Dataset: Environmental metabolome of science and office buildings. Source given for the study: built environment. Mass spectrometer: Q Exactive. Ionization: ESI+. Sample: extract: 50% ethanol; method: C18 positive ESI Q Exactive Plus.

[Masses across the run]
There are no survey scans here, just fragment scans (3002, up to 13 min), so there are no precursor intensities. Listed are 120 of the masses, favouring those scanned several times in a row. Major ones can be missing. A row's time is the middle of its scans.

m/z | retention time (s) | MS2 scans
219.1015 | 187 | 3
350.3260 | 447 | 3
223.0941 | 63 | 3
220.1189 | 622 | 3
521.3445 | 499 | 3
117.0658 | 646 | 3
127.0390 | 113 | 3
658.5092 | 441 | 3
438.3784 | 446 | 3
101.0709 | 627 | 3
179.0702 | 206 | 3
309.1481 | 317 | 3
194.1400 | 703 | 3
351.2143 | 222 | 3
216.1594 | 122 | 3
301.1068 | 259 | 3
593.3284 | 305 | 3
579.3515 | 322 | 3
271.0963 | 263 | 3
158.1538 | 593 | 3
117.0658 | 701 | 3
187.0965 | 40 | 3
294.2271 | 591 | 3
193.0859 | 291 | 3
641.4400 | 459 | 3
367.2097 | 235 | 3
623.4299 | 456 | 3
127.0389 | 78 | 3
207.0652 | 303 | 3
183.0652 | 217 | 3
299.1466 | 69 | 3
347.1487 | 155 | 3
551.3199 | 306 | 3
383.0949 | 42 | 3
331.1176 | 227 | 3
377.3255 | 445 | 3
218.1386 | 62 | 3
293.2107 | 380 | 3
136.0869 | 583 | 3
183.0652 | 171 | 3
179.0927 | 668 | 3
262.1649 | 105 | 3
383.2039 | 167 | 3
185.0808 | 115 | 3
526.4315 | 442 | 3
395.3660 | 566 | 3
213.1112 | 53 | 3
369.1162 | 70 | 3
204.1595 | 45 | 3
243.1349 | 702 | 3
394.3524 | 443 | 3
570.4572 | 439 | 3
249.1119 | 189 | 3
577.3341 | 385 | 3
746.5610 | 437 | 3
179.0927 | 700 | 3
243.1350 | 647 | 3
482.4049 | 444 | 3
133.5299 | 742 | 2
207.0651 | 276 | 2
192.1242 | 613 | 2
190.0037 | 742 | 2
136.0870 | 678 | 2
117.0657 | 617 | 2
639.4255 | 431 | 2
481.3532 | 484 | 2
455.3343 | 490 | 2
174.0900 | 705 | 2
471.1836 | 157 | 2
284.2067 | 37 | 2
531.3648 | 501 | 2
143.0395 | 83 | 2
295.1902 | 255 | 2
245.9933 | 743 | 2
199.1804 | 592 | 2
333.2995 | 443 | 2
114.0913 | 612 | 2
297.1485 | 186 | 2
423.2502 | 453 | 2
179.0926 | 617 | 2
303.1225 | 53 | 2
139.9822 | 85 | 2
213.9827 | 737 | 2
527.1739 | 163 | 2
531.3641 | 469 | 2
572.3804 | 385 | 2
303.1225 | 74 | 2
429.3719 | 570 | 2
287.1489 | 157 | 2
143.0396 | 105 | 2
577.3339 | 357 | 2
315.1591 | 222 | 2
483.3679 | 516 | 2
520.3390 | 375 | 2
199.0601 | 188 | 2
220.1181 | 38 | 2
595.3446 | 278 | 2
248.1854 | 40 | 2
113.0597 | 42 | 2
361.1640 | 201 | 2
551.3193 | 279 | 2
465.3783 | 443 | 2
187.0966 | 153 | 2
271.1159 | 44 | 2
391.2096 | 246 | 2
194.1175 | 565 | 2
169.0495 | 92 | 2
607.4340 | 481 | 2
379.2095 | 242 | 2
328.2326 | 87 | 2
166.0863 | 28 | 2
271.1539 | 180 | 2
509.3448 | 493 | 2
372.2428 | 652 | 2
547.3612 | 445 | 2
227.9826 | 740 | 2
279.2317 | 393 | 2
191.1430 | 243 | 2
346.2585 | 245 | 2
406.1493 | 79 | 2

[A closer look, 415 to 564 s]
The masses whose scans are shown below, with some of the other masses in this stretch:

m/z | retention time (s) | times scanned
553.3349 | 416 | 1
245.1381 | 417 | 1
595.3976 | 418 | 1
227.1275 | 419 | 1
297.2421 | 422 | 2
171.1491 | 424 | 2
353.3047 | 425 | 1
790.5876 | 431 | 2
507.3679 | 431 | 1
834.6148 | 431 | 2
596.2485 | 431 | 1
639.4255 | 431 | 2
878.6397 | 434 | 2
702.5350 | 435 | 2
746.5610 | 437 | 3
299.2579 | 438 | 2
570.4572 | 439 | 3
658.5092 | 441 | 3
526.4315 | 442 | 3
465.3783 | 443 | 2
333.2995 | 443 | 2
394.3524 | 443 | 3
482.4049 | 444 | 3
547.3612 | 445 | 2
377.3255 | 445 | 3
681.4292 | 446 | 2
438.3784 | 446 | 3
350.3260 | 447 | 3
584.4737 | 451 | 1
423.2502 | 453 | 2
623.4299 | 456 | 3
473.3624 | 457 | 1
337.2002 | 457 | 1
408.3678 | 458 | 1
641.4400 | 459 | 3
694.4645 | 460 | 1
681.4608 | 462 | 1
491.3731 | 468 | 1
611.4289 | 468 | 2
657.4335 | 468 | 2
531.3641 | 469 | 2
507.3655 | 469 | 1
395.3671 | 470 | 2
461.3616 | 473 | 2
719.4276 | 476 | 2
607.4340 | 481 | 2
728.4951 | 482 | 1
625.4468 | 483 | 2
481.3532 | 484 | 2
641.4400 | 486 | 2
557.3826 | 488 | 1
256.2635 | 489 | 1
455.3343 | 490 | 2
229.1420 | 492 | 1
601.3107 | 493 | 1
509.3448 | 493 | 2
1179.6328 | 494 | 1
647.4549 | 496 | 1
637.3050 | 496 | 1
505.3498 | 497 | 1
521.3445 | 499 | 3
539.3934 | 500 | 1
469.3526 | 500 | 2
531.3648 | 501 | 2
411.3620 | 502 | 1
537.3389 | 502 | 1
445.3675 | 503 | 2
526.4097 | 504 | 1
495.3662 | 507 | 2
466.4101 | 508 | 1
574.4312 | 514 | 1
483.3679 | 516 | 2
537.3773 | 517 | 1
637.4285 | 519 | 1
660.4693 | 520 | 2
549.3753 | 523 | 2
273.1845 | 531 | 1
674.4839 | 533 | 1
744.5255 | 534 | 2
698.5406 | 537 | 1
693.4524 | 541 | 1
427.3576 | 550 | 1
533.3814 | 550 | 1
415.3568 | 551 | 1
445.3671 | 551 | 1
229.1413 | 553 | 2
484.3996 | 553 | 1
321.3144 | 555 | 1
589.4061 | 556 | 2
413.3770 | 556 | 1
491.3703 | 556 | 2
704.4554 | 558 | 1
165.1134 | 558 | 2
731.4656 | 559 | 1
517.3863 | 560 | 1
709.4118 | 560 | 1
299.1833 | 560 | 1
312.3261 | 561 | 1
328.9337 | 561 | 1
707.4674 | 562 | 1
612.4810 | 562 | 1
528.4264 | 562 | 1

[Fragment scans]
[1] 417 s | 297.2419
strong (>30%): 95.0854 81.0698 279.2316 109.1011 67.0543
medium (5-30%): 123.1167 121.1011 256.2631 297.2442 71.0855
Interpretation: Ion formula C18H33O3+; adduct and structure open.
Fragment ions: m/z 67.0543 C5H7+; m/z 71.0855 C5H11+; m/z 81.0698 C6H9+; m/z 95.0854 C7H11+; m/z 109.1011 C8H13+ loss of C10H20O3; m/z 123.1167 C9H15+ loss of C9H18O3; m/z 279.2316 C18H31O2+ loss of H2O; m/z 297.2442 C18H33O3+ (precursor)

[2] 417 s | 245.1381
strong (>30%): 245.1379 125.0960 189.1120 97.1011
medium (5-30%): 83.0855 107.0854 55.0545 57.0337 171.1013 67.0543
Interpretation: Level 3: related to the [M+H]+ ion of Diethyl 2-methyl-3-oxosuccinate, CCOC(=O)C(=O)C(C)C(=O)OCC, with +C3H6 (+42.0470 Da). Formula C12H20O5, [M+H]+. The link is tentative.
Fragment ions: m/z 55.0545 C4H7+ loss of C8H14O5; m/z 57.0337 C3H5O+ loss of C9H16O4; m/z 67.0543 C5H7+ loss of C7H14O5; m/z 83.0855 C6H11+ loss of C6H10O5; m/z 97.1011 C7H13+ loss of C5H8O5; m/z 107.0854 C8H11+ loss of C4H10O5; m/z 171.1013 C9H15O3+ loss of C3H6O2; m/z 189.1120 C9H17O4+ loss of C3H4O; m/z 245.1379 C12H21O5+ (precursor)

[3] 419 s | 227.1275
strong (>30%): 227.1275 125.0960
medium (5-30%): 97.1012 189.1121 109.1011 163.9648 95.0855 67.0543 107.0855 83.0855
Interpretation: Elutes with scan 2, and the two masses fit one molecule, C12H20O5, as [M+H]+ there and [M+H-H2O]+ here. So this ion is probably C12H19O4+.
Fragment ions: m/z 67.0543 C5H7+ loss of C7H12O4; m/z 83.0855 C6H11+ loss of C6H8O4; m/z 95.0855 C7H11+ loss of C5H8O4; m/z 97.1012 C7H13+ loss of C5H6O4; m/z 107.0855 C8H11+ loss of C4H8O4; m/z 109.1011 C8H13+ loss of C4H6O4; m/z 189.1121 C9H17O4+ loss of C3H2; m/z 227.1275 C12H19O4+ (precursor)

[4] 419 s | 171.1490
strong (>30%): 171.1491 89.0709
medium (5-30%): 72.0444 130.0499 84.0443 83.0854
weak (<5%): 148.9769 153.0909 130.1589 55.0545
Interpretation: Ion C9H19N2O+, likely [M+H]+ of C9H18N2O; structure open.
Fragment ions: m/z 55.0545 C4H7+ loss of C5H12N2O; m/z 72.0444 C3H6NO+ loss of C6H13N; m/z 83.0854 C6H11+ loss of C3H8N2O; m/z 84.0443 C4H6NO+ loss of C5H13N; m/z 89.0709 C3H9N2O+ loss of C6H10; m/z 171.1491 C9H19N2O+ (precursor)
Possible structures for C9H18N2O [M+H]+ (probability): 3-Cyclohexyl-1,1-dimethylurea, CN(C)C(=O)NC1CCCCC1 (14%); not listed (86%)

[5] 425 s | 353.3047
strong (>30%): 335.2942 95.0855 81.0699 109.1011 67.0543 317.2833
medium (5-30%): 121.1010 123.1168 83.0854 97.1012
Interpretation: Ion formula C22H41O3+; adduct and structure open.
Fragment ions: m/z 67.0543 C5H7+; m/z 81.0699 C6H9+; m/z 83.0854 C6H11+; m/z 95.0855 C7H11+; m/z 97.1012 C7H13+; m/z 109.1011 C8H13+; m/z 123.1168 C9H15+; m/z 317.2833 C22H37O+ loss of 2 H2O; m/z 335.2942 C22H39O2+ loss of H2O

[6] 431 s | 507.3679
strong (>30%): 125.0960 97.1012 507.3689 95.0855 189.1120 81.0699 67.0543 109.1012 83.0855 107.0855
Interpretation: Ion formula C30H51O6+; adduct and structure open.
Fragment ions: m/z 67.0543 C5H7+; m/z 81.0699 C6H9+; m/z 83.0855 C6H11+; m/z 95.0855 C7H11+; m/z 97.1012 C7H13+; m/z 107.0855 C8H11+; m/z 109.1012 C8H13+; m/z 189.1120 C9H17O4+; m/z 507.3689 C30H51O6+ (precursor)

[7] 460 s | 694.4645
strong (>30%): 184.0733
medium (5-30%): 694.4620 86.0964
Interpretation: Ion formula C35H69NO10P+; adduct and structure open. Class: Glycerophospholipids.
Fragment ions: m/z 86.0964 C5H12N+; m/z 184.0733 C5H15NO4P+; m/z 694.4620 C35H69NO10P+ (precursor)

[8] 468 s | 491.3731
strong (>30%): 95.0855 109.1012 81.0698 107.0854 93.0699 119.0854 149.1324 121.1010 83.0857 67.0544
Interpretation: Ion formula C30H51O5+; adduct and structure open.
Fragment ions: m/z 67.0544 C5H7+; m/z 81.0698 C6H9+; m/z 83.0857 C6H11+; m/z 93.0699 C7H9+; m/z 95.0855 C7H11+; m/z 107.0854 C8H11+; m/z 109.1012 C8H13+; m/z 119.0854 C9H11+; m/z 149.1324 C11H17+

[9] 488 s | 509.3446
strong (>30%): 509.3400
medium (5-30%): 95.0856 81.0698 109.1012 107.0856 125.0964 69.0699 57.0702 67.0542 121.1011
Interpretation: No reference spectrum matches. Candidate ion formulas, none certain: C27H50NaO7+ 0.26. Small ions: 109.1012 C8H13+, 107.0856 C8H11+, 95.0856 C7H11+, 81.0698 C6H9+, 69.0699 C5H9+, 67.0542 C5H7+, 57.0702 C4H9+.

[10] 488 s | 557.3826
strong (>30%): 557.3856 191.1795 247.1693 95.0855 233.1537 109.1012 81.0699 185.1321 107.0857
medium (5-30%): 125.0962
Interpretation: Ion C34H53O6+, likely [M+H]+ of C34H52O6; structure open. Class: Prenol lipids.
Fragment ions: m/z 81.0699 C6H9+; m/z 95.0855 C7H11+; m/z 107.0857 C8H11+; m/z 109.1012 C8H13+; m/z 185.1321 C14H17+; m/z 191.1795 C14H23+; m/z 233.1537 C15H21O2+; m/z 247.1693 C16H23O2+; m/z 557.3856 C34H53O6+ (precursor)

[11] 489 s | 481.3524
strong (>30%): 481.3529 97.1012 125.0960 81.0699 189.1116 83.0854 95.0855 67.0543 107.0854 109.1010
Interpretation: Tentative composition C28H49O6+.
Fragment ions: m/z 67.0543 C5H7+; m/z 81.0699 C6H9+; m/z 83.0854 C6H11+; m/z 95.0855 C7H11+; m/z 97.1012 C7H13+; m/z 107.0854 C8H11+; m/z 109.1010 C8H13+; m/z 189.1116 C9H17O4+; m/z 481.3529 C28H49O6+ (precursor)

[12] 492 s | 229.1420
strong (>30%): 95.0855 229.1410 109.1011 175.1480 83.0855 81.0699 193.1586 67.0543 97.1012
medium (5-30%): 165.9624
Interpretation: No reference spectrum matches. No confident formula. Small ions: 109.1011 C8H13+, 97.1012 C7H13+, 95.0855 C7H11+, 83.0855 C6H11+, 81.0699 C6H9+, 67.0543 C5H7+.

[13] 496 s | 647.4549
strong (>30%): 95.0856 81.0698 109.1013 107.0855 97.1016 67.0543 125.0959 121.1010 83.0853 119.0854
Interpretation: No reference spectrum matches. Candidate ion formulas, none certain: C35H67O8S+ 0.11. Small ions: 119.0854 C9H11+, 109.1013 C8H13+, 107.0855 C8H11+, 97.1016 C7H13+, 95.0856 C7H11+, 83.0853 C6H11+, 81.0698 C6H9+, 67.0543 C5H7+.

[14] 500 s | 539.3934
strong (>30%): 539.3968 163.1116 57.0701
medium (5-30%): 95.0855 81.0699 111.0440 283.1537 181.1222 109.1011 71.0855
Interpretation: Ion formula C31H55O7+; adduct and structure open.
Fragment ions: m/z 57.0701 C4H9+; m/z 71.0855 C5H11+; m/z 81.0699 C6H9+; m/z 95.0855 C7H11+; m/z 109.1011 C8H13+; m/z 111.0440 C6H7O2+; m/z 163.1116 C11H15O+; m/z 181.1222 C11H17O2+; m/z 283.1537 C15H23O5+; m/z 539.3968 C31H55O7+ (precursor)

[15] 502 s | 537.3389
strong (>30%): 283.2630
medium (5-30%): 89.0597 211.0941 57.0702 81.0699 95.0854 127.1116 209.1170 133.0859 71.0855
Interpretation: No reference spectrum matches. Candidate ion formulas, none certain: C28H50NaO8+ 0.22. Small ions: 133.0859 C6H13O3+, 127.1116 C8H15O+, 95.0854 C7H11+, 89.0597 C4H9O2+, 81.0699 C6H9+, 71.0855 C5H11+, 57.0702 C4H9+.

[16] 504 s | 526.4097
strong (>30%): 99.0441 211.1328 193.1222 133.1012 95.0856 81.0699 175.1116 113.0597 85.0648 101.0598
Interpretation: Ion formula C30H56NO6+; adduct and structure open.
Fragment ions: m/z 81.0699 C6H9+; m/z 85.0648 C5H9O+; m/z 95.0856 C7H11+; m/z 99.0441 C5H7O2+; m/z 101.0598 C5H9O2+; m/z 113.0597 C6H9O2+; m/z 133.1012 C10H13+; m/z 175.1116 C12H15O+; m/z 193.1222 C12H17O2+; m/z 211.1328 C12H19O3+

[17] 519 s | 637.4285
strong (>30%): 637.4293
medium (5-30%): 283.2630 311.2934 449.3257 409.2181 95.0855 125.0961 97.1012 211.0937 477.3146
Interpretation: Ion C34H62NaO9+, likely [M+Na]+ of C34H62O9; structure open. Class: Fatty Acyls.
Fragment ions: m/z 95.0855 C7H11+; m/z 97.1012 C7H13+; m/z 211.0937 C9H16NaO4+; m/z 283.2630 C18H35O2+; m/z 311.2934 C20H39O2+; m/z 409.2181 C20H34NaO7+; m/z 449.3257 C27H45O5+; m/z 637.4293 C34H62NaO9+ (precursor)

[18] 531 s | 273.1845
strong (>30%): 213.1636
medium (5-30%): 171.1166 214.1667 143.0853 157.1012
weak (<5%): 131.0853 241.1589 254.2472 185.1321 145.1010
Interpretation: Ion formula C18H25O2+; adduct and structure open.
Fragment ions: m/z 131.0853 C10H11+ loss of C8H14O2; m/z 143.0853 C11H11+ loss of C7H14O2; m/z 157.1012 C12H13+ loss of C6H12O2; m/z 171.1166 C13H15+ loss of C5H10O2; m/z 213.1636 C16H21+ loss of C2H4O2

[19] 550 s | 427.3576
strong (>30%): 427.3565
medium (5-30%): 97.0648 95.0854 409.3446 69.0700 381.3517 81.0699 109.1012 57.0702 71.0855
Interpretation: Ion formula C29H47O2+; adduct and structure open. Class: Steroids and steroid derivatives.
Fragment ions: m/z 57.0702 C4H9+; m/z 69.0700 C5H9+; m/z 71.0855 C5H11+; m/z 81.0699 C6H9+; m/z 95.0854 C7H11+; m/z 97.0648 C6H9O+; m/z 109.1012 C8H13+; m/z 381.3517 C28H45+ loss of CH2O2; m/z 427.3565 C29H47O2+ (precursor)

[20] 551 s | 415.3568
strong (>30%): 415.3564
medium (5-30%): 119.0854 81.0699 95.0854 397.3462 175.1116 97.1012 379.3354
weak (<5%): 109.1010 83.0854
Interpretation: Ion C28H47O2+, likely [M+H]+ of C28H46O2; structure open. Class: Steroids and steroid derivatives.
Fragment ions: m/z 81.0699 C6H9+; m/z 83.0854 C6H11+; m/z 95.0854 C7H11+; m/z 97.1012 C7H13+; m/z 109.1010 C8H13+; m/z 119.0854 C9H11+; m/z 175.1116 C12H15O+; m/z 379.3354 C28H43+ loss of 2 H2O; m/z 397.3462 C28H45O+ loss of H2O; m/z 415.3564 C28H47O2+ (precursor)
Possible structures for C28H46O2 [M+H]+ (probability): 7-Ketocampesterol, CC(C)C(C)CCC(C)C1CCC2C3C(=O)C=C4CC(O)CCC4(C)C3CCC12C (12%); CC(C)C(C)CCC(C)C1CCC2C3C(C=O)=C4CC(O)CCC4(C)C3CCC12C (10%); 5a-Campestan-3,6-dion, CC(C)C(C)CCC(C)C1CCC2C3CC(=O)C4CC(=O)CCC4(C)C3CCC12C (4%); CCC(CCCC1CCC2C3C(=O)C=C4CC(O)CCC4(C)C3CCC12C)C(C)C (4%); CC(CCCC(C)(C)C)C1CCC2C3C(=O)C=C4CC(O)CCC4(C)C3CCC12C (3%); not listed (67%)

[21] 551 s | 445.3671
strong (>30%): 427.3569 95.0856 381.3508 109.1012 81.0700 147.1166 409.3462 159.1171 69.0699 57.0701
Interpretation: Level 3: related to the [M+H-H2O]+ ion of cholestan-6-oxo-3,5-diol (LMST01010126), CC(C)CCCC(C)C1CCC2C3CC(=O)C4(O)CC(O)CCC4(C)C3CCC12C, with +C2H4O (+44.0262 Da). That gives C29H49O3+. The formula is firmer than the structure.
Fragment ions: m/z 57.0701 C4H9+; m/z 69.0699 C5H9+; m/z 81.0700 C6H9+; m/z 95.0856 C7H11+; m/z 109.1012 C8H13+; m/z 147.1166 C11H15+; m/z 159.1171 C12H15+; m/z 409.3462 C29H45O+ loss of 2 H2O; m/z 427.3569 C29H47O2+ loss of H2O

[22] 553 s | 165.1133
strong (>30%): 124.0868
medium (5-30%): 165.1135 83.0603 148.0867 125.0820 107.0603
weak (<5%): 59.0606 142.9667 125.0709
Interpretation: Ion formula C8H13N4+; adduct and structure open.
Fragment ions: m/z 59.0606 C2H7N2+ loss of C6H6N2; m/z 83.0603 C4H7N2+ loss of C4H6N2; m/z 107.0603 C6H7N2+ loss of C2H6N2; m/z 124.0868 C6H10N3+ loss of C2H3N; m/z 125.0820 C5H9N4+ loss of C3H4; m/z 148.0867 C8H10N3+ loss of NH3; m/z 165.1135 C8H13N4+ (precursor)

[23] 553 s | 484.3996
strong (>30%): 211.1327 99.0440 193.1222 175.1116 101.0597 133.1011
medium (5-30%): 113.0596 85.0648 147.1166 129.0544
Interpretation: Ion formula C28H54NO5+; adduct and structure open.
Fragment ions: m/z 85.0648 C5H9O+; m/z 99.0440 C5H7O2+; m/z 101.0597 C5H9O2+; m/z 113.0596 C6H9O2+; m/z 129.0544 C6H9O3+; m/z 133.1011 C10H13+; m/z 147.1166 C11H15+; m/z 175.1116 C12H15O+; m/z 193.1222 C12H17O2+; m/z 211.1327 C12H19O3+

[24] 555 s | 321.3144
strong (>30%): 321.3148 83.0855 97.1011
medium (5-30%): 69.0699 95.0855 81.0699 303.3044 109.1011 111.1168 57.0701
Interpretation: Ion formula C22H41O+; adduct and structure open. Class: Fatty Acyls.
Fragment ions: m/z 57.0701 C4H9+; m/z 69.0699 C5H9+; m/z 81.0699 C6H9+; m/z 83.0855 C6H11+; m/z 95.0855 C7H11+; m/z 97.1011 C7H13+; m/z 109.1011 C8H13+; m/z 111.1168 C8H15+; m/z 303.3044 C22H39+ loss of H2O; m/z 321.3148 C22H41O+ (precursor)

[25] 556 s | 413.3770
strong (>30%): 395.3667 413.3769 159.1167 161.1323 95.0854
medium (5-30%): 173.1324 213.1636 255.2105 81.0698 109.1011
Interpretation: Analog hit: 7alpha-Hydroxycholesterol | CC(C)CCCC(C)C1CCC2C3C(O)C=C4CC(O)CCC4(C)C3CCC12C | [M+H-H2O]+ | delta +28.0313 | +C2H4. Ion formula C29H49O+.
Fragment ions: m/z 81.0698 C6H9+; m/z 95.0854 C7H11+; m/z 109.1011 C8H13+; m/z 159.1167 C12H15+; m/z 161.1323 C12H17+; m/z 173.1324 C13H17+; m/z 213.1636 C16H21+; m/z 255.2105 C19H27+ loss of C10H22O; m/z 395.3667 C29H47+ loss of H2O; m/z 413.3769 C29H49O+ (precursor)

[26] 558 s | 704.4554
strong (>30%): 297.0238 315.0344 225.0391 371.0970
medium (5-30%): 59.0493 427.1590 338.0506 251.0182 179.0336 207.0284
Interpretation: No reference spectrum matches. No confident formula. Small ions: 59.0493 C3H7O+.

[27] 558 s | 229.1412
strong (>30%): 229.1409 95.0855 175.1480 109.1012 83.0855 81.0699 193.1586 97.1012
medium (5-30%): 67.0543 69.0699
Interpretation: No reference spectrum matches. No confident formula.

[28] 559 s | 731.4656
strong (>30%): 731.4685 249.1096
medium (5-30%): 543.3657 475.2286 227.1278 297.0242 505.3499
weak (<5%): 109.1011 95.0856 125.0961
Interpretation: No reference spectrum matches. No confident formula. Small ions: 109.1011 C8H13+, 95.0856 C7H11+.

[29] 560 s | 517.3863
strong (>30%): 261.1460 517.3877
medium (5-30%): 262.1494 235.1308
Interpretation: Ion C30H54NaO5+, likely [M+Na]+ of C30H54O5; structure open.
Fragment ions: m/z 235.1308 C12H20NaO3+; m/z 261.1460 C14H22NaO3+; m/z 517.3877 C30H54NaO5+ (precursor)

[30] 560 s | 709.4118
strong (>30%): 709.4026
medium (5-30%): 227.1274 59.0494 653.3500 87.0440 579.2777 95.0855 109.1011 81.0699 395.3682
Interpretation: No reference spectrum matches. No confident formula. Neutral losses: C4H8 to 653.3500. Small ions: 109.1011 C8H13+, 95.0855 C7H11+, 87.0440 C4H7O2+, 81.0699 C6H9+, 59.0494 C3H7O+.

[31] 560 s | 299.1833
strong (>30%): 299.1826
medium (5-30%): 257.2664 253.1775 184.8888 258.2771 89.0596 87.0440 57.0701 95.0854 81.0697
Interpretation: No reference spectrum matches. No confident formula. Neutral losses: CH2O2 to 253.1775. Small ions: 95.0854 C7H11+, 89.0596 C4H9O2+, 87.0440 C4H7O2+, 81.0697 C6H9+, 57.0701 C4H9+. Often a marker: 89.0596 (polyethylene glycol unit); isomers are possible.

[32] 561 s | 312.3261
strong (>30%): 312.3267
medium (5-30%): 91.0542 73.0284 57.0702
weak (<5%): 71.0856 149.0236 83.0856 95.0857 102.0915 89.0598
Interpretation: Ion formula C20H42NO+; adduct and structure open. May be an in-source fragment.

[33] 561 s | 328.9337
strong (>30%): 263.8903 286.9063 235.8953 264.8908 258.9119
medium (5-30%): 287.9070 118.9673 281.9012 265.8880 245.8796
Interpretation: Reads as inorganic or metal-containing ion.

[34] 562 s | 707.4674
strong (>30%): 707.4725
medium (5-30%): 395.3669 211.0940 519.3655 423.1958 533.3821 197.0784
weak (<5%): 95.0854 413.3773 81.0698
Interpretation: Tentative composition C38H68NaO10+.
Fragment ions: m/z 81.0698 C6H9+; m/z 95.0854 C7H11+; m/z 197.0784 C8H14NaO4+; m/z 211.0940 C9H16NaO4+; m/z 395.3669 C29H47+; m/z 413.3773 C29H49O+; m/z 519.3655 C29H52NaO6+ loss of C9H16O4; m/z 707.4725 C38H68NaO10+ (precursor)

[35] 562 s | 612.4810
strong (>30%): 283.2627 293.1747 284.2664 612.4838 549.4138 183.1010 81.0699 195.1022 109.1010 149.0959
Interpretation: Ion C35H66NO7+, likely [M+NH4]+ of C35H62O7; structure open.
Fragment ions: m/z 81.0699 C6H9+; m/z 109.1010 C8H13+; m/z 149.0959 C10H13O+; m/z 183.1010 C10H15O3+; m/z 195.1022 C11H15O3+; m/z 283.2627 C18H35O2+; m/z 293.1747 C17H25O4+; m/z 549.4138 C33H57O6+; m/z 612.4838 C35H66NO7+ (precursor)

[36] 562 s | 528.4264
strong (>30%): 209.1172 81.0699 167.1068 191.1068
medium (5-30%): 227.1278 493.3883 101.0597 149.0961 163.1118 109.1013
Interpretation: Ion C30H58NO6+, likely [M+NH4]+ of C30H54O6; structure open.
Fragment ions: m/z 81.0699 C6H9+; m/z 101.0597 C5H9O2+; m/z 109.1013 C8H13+; m/z 149.0961 C10H13O+; m/z 163.1118 C11H15O+; m/z 167.1068 C10H15O2+; m/z 191.1068 C12H15O2+; m/z 209.1172 C12H17O3+; m/z 227.1278 C12H19O4+; m/z 493.3883 C30H53O5+ loss of H2O + NH3

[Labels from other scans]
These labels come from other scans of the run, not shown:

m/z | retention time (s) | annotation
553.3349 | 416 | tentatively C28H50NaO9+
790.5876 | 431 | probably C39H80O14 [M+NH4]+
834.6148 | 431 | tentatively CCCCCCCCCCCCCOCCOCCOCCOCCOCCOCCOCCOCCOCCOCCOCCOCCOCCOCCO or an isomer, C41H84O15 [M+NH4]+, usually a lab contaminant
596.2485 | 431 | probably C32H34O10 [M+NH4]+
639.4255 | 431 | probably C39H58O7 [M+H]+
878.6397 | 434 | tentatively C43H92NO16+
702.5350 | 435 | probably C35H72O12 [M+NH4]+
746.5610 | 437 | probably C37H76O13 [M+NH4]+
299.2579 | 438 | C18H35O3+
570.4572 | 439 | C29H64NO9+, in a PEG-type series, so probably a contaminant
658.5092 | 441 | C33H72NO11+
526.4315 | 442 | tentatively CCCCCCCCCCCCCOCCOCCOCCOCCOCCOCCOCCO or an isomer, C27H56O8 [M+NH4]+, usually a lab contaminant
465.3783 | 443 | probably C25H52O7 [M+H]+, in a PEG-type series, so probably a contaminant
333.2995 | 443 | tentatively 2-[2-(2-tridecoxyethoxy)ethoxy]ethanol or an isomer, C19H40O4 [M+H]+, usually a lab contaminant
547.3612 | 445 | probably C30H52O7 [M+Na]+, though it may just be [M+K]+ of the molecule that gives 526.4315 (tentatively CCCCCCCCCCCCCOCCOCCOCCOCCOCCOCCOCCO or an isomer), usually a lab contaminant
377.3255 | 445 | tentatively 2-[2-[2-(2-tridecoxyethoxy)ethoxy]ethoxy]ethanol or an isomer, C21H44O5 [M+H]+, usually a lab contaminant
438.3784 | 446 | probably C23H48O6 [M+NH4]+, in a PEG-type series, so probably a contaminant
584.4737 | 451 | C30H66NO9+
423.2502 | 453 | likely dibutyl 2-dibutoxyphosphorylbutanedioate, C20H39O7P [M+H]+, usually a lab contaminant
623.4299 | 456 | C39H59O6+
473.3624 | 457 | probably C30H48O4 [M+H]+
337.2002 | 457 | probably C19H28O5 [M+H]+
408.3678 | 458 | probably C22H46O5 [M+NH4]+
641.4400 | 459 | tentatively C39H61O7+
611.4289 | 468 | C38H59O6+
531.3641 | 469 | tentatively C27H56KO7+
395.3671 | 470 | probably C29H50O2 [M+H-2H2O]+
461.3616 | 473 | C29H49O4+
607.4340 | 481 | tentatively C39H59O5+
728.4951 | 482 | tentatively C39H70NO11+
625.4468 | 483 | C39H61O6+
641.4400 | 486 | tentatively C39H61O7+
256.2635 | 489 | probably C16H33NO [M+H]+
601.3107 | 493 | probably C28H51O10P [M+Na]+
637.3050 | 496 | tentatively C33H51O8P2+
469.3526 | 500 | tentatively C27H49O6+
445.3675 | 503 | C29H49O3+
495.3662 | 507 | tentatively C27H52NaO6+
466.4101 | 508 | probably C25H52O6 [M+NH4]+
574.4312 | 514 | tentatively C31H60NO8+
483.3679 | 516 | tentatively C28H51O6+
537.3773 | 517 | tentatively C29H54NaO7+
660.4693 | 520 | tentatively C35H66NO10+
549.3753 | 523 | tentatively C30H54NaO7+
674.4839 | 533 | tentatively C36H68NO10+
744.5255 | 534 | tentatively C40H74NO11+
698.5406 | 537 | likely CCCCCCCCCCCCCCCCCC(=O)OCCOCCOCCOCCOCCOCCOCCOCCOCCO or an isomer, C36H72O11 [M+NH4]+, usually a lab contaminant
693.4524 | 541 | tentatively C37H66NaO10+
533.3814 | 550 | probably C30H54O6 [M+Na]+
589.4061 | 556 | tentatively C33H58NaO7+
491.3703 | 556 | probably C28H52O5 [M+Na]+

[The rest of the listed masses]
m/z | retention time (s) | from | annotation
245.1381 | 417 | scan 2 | probably C12H20O5 [M+H]+
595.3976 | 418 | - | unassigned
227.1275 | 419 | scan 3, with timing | probably [M+H-H2O]+ of the molecule that gives 245.1381 (C12H20O5)
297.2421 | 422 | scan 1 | C18H33O3+
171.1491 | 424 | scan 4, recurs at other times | probably C9H18N2O [M+H]+ (perhaps background, or a peak's tail)
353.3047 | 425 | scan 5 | C22H41O3+
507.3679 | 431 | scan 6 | C30H51O6+
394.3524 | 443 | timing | probably [M+NH4]+ of the molecule that gives 377.3255 (C21H44O5), usually a lab contaminant
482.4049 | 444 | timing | probably [M+NH4]+ of the molecule that gives 465.3783 (C25H52O7), in a PEG-type series, so probably a contaminant
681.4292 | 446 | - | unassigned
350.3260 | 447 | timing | probably [M+NH4]+ of the molecule that gives 333.2995 (tentatively 2-[2-(2-tridecoxyethoxy)ethoxy]ethanol or an isomer), usually a lab contaminant
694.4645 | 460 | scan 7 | C35H69NO10P+
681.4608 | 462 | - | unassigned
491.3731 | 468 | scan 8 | C30H51O5+
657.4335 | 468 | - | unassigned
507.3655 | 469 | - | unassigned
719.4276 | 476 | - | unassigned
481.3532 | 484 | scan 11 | tentatively C28H49O6+
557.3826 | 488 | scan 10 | probably C34H52O6 [M+H]+
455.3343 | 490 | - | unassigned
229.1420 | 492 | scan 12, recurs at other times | unassigned (perhaps background, or a peak's tail)
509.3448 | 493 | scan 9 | unassigned
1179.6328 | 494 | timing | probably [2M+Na]+ of the molecule that gives 601.3107 (C28H51O10P)
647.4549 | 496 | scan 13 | unassigned
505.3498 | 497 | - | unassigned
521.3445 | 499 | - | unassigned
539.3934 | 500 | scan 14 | C31H55O7+
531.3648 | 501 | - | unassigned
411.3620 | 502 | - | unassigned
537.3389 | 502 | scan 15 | unassigned
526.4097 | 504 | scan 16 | C30H56NO6+
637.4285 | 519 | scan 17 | probably C34H62O9 [M+Na]+
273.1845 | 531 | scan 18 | C18H25O2+
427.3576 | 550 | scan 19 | C29H47O2+
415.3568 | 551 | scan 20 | probably C28H46O2 [M+H]+
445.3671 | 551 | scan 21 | C29H49O3+
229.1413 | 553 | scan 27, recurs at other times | unassigned (perhaps background, or a peak's tail)
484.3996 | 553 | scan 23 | C28H54NO5+
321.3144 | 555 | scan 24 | C22H41O+
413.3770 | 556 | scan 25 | C29H49O+
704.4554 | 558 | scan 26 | unassigned
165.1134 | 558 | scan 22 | C8H13N4+
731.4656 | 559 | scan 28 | unassigned
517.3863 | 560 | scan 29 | probably C30H54O5 [M+Na]+
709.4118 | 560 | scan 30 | unassigned
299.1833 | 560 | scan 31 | unassigned
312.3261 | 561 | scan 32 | probably C20H42NO+
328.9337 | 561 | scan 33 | probably an inorganic or metal-containing ion
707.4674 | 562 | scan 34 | tentatively C38H68NaO10+
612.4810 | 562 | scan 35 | probably C35H62O7 [M+NH4]+
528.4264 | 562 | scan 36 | probably C30H54O6 [M+NH4]+

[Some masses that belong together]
- At 417 s, 2 masses probably come from one molecule, C12H20O5: 245.1381 [M+H]+ and 227.1275 [M+H-H2O]+.
- At 443 s, 2 masses probably come from one molecule, C25H52O7, in a PEG-type series, so probably a contaminant: 465.3783 [M+H]+ and 482.4049 [M+NH4]+.
- At 443 s, 2 masses probably come from one molecule, tentatively 2-[2-(2-tridecoxyethoxy)ethoxy]ethanol or an isomer (C19H40O4), usually a lab contaminant: 333.2995 [M+H]+ and 350.3260 [M+NH4]+.
- At 445 s, 2 masses probably come from one molecule, tentatively 2-[2-[2-(2-tridecoxyethoxy)ethoxy]ethoxy]ethanol or an isomer (C21H44O5), usually a lab contaminant: 377.3255 [M+H]+ and 394.3524 [M+NH4]+.
- At 493 s, 2 masses probably come from one molecule, C28H51O10P: 601.3107 [M+Na]+ and 1179.6328 [2M+Na]+.